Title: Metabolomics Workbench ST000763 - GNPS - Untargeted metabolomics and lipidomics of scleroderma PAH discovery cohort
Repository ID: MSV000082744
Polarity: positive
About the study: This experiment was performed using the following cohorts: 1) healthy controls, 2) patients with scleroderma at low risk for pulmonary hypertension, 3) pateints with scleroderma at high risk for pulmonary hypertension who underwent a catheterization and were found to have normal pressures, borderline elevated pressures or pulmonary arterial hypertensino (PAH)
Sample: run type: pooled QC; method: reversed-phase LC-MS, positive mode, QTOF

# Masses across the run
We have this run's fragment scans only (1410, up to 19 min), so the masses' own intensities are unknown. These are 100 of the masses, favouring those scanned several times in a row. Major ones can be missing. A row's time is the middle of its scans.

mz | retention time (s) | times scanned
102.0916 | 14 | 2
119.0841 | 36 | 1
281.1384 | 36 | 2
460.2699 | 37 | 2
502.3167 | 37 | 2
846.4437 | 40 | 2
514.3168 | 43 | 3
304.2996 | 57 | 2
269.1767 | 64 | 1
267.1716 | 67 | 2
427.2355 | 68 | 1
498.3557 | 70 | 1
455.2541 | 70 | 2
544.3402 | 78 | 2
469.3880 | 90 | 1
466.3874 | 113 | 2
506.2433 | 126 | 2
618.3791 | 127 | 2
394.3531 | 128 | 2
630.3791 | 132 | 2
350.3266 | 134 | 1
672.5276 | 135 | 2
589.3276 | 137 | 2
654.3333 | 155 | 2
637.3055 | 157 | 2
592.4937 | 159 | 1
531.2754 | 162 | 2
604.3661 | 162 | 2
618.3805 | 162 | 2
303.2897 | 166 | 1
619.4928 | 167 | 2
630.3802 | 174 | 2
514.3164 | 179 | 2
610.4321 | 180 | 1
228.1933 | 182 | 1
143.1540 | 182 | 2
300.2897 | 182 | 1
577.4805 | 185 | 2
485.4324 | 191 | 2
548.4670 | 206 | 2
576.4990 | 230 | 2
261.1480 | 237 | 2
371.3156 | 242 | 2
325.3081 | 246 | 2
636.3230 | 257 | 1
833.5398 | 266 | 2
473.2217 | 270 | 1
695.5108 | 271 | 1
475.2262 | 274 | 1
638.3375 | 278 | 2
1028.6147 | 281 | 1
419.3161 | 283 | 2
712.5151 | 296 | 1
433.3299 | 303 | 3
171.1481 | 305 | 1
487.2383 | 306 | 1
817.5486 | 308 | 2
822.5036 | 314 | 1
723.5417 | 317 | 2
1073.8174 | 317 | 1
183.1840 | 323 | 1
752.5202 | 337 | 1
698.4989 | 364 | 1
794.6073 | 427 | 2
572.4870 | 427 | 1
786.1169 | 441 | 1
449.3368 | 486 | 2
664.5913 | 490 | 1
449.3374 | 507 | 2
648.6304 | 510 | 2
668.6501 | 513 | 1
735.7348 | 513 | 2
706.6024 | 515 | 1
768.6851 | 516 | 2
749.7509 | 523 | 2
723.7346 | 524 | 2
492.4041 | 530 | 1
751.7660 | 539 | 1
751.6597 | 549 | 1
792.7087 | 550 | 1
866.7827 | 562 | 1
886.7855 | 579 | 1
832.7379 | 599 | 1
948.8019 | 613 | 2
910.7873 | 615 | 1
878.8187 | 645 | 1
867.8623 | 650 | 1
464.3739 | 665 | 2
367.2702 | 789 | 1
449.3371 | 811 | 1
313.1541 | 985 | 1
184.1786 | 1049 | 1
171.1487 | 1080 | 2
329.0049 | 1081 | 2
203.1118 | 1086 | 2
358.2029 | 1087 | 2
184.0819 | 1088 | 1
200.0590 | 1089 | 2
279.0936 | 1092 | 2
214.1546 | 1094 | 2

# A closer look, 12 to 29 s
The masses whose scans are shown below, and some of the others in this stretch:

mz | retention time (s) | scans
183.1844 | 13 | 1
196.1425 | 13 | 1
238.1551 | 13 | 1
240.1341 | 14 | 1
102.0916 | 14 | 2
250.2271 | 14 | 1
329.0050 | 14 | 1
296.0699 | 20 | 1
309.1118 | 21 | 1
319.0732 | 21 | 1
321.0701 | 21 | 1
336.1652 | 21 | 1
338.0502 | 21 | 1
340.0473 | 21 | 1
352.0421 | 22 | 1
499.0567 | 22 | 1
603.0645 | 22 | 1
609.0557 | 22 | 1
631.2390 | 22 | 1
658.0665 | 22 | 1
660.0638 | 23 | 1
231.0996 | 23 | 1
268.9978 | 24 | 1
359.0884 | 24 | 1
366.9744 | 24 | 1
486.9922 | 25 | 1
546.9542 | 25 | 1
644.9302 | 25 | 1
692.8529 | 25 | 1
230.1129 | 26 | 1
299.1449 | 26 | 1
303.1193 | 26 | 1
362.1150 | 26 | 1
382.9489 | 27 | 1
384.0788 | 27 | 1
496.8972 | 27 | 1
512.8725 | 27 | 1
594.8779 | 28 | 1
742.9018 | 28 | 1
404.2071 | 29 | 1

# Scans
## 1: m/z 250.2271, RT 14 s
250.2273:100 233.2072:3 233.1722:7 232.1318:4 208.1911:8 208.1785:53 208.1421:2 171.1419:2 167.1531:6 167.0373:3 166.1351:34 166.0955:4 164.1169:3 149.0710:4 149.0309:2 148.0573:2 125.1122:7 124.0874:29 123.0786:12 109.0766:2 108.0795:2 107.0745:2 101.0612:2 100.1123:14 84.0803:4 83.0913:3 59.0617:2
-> Tentative composition C15H28N3+. A better scan would help confirm this. (p = 0.78).
Peak formulas, by exact mass:
  84.0803 = C5H10N+
  100.1123 = C6H14N+
  123.0786 = C6H9N3+•
  124.0874 = C6H10N3+
  166.1351 = C9H16N3+ loss of C6H12
  250.2273 = precursor

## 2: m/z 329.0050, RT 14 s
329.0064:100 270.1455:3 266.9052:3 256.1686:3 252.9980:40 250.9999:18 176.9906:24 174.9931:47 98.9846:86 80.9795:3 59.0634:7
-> Tentative composition C9H19Cl3O4P+. The selected precursor is its M+2 isotope peak.

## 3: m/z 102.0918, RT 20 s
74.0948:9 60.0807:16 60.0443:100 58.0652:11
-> Neutral losses: C2H2O to 60.0807, C3H6 to 60.0443. Small ions: 60.0807 C3H10N+, 60.0443 C2H6NO+, 58.0652 C3H8N+. Tentative formulas, best first: C5H12NO+ 0.30. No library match.

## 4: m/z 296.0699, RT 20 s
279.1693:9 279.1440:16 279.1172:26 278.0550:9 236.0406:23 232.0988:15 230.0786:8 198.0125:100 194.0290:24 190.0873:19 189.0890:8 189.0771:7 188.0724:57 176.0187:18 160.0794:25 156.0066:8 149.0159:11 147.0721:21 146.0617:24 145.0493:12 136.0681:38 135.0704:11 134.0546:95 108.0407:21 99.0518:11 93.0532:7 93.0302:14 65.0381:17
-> Ion formula C12H14N3O4S+; adduct and structure open. A better scan would help confirm this.

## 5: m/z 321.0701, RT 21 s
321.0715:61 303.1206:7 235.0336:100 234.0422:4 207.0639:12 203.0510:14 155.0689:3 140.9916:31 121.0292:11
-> Tentative composition C17H16ClO4+. The selected precursor is its M+2 isotope peak.

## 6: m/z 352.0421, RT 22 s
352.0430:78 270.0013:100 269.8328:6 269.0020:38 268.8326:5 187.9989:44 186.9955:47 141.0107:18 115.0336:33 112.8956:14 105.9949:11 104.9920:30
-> Likely Meloxicam, Cc1cnc(NC(=O)C2=C(O)c3ccccc3S(=O)(=O)N2C)s1 (C14H13N3O4S2, [M+H]+). (p = 0.86).
Peak formulas, by exact mass:
  115.0336 = C4H7N2S+ from *Nc1ncc(C)s1
  141.0107 = C5H5N2OS+ from *C(=O)Nc1ncc(C)s1
  270.0013 = C9H8N3O3S2+ loss of C5H6O
  352.0430 = precursor
Possible structures for C14H13N3O4S2 [M+H]+ (probability):
  Meloxicam, Cc1cnc(NC(=O)C2=C(O)c3ccccc3S(=O)(=O)N2C)s1 (0.86)
  none of these (0.14)

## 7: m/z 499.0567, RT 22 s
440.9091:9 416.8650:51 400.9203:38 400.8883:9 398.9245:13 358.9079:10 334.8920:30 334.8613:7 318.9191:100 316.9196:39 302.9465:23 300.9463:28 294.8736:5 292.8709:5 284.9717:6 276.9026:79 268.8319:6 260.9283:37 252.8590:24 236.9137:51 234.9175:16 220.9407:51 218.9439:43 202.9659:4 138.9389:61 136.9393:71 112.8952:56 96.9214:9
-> Reads as inorganic or metal-containing ion. (p = 0.80)

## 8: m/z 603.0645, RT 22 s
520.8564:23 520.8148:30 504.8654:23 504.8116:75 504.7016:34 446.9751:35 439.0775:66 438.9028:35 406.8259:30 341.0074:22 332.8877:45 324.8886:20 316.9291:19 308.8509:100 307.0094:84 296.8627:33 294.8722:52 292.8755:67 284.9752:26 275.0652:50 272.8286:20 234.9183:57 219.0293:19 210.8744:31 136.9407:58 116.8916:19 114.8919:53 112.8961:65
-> Reads as inorganic or metal-containing ion. A better scan would help confirm this. (p = 0.74)

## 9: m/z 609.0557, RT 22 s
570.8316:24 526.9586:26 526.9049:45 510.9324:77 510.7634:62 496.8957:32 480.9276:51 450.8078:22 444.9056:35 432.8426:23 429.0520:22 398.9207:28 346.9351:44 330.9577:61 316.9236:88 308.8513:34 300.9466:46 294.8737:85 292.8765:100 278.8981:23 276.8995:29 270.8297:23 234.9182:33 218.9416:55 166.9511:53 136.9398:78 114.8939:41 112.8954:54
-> Reads as inorganic or metal-containing ion. A better scan would help confirm this. (p = 0.76)

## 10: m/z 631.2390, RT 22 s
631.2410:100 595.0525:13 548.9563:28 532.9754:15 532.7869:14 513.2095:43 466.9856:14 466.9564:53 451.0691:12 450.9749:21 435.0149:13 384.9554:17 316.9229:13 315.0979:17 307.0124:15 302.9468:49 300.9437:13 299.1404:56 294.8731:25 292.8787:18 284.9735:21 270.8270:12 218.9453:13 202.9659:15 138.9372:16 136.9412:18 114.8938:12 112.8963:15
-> Ion formula C33H35N4O9+; adduct and structure open. A better scan would help confirm this.

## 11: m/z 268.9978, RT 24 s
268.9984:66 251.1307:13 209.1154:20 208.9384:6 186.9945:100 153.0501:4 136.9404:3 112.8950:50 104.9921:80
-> Probably not a sample metabolite as such: salt cluster ion, C6H9O6Na4+. (p = 0.97)

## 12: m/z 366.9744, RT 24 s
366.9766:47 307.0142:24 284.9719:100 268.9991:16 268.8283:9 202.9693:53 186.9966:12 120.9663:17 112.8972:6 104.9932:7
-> Reads as inorganic or metal-containing ion. (p = 0.80)

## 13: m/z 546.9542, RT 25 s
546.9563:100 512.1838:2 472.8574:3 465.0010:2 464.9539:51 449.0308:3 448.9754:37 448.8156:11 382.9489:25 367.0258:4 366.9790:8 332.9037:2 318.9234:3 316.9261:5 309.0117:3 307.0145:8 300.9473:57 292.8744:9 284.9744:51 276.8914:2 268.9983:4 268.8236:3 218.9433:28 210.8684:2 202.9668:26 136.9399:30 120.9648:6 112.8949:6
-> Reads as inorganic or metal-containing ion. (p = 0.80)

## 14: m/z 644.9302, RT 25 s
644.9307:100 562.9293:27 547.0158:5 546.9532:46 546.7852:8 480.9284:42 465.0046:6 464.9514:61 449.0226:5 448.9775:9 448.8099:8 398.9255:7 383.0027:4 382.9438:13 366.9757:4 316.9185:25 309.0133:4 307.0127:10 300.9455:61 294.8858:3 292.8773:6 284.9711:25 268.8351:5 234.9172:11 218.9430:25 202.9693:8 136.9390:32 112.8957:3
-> Reads as inorganic or metal-containing ion. (p = 0.80)

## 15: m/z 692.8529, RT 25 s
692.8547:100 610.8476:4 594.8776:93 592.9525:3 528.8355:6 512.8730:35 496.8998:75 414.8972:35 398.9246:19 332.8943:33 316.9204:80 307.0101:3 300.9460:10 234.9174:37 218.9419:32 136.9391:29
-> Reads as inorganic or metal-containing ion. (p = 0.80)

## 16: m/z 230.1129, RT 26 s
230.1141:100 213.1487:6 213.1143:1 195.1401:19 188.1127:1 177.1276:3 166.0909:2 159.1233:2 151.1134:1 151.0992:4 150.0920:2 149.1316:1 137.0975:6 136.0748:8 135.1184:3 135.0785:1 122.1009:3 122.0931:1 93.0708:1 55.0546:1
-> No confident formula. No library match.

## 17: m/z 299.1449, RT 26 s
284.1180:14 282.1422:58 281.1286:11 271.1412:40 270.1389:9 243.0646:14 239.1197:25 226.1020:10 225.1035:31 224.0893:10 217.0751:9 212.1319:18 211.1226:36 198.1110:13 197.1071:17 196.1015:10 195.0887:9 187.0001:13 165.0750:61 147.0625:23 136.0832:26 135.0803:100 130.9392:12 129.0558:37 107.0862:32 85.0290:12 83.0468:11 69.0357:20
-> Small ions: 107.0862 C8H11+, 85.0290 C4H5O2+. No confident formula. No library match.

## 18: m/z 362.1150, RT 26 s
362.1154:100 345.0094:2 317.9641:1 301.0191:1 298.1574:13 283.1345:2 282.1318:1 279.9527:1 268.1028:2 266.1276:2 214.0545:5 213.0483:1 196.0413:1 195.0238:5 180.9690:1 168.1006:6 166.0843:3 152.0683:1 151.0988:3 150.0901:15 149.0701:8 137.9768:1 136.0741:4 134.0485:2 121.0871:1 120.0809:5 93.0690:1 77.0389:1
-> C17H19N3O4S, seen as [M+H]+; assigned to Omeprazole sulfone, COc1ccc2nc(S(=O)(=O)Cc3ncc(C)c(OC)c3C)[nH]c2c1.

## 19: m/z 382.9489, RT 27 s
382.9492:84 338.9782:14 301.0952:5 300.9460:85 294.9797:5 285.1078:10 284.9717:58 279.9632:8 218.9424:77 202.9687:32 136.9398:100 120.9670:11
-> Reads as inorganic or metal-containing ion. (p = 0.80)

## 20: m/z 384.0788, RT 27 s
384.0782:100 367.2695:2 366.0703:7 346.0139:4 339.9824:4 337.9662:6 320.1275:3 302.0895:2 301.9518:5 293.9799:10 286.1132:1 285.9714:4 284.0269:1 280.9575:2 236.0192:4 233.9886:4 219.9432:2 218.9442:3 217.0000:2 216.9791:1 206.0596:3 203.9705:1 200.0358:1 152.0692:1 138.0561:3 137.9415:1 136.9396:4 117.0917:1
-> Reads as inorganic or metal-containing ion. (p = 0.80)

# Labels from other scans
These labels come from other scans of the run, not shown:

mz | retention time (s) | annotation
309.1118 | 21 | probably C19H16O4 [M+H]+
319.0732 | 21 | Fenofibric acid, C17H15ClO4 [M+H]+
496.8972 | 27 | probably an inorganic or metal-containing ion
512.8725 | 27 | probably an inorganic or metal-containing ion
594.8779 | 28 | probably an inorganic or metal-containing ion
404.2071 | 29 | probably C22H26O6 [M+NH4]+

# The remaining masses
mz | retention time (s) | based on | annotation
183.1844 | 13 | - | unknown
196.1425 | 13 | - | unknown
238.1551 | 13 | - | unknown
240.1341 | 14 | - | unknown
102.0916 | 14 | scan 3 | unknown
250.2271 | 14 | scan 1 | tentatively C15H28N3+
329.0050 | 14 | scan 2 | perhaps an isotope peak of C9H19Cl3O4P+
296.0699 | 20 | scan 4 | probably C12H14N3O4S+
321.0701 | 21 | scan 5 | perhaps an isotope peak of C17H16ClO4+
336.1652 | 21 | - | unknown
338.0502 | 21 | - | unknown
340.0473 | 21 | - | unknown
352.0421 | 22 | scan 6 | likely Meloxicam, C14H13N3O4S2 [M+H]+
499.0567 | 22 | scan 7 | probably an inorganic or metal-containing ion
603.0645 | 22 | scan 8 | probably an inorganic or metal-containing ion
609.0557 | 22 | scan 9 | probably an inorganic or metal-containing ion
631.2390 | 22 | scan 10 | probably C33H35N4O9+
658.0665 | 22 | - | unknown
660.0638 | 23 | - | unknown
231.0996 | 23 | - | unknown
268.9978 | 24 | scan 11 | probably a salt cluster ion
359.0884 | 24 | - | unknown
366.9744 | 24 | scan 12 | probably an inorganic or metal-containing ion
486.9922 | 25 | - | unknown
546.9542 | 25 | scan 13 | probably an inorganic or metal-containing ion
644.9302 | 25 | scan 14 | probably an inorganic or metal-containing ion
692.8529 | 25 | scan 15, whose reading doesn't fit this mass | unknown
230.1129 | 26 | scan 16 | unknown
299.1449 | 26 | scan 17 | unknown
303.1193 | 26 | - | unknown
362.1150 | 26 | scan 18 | likely Omeprazole sulfone, C17H19N3O4S [M+H]+
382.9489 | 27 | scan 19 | probably an inorganic or metal-containing ion
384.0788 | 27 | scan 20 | probably an inorganic or metal-containing ion
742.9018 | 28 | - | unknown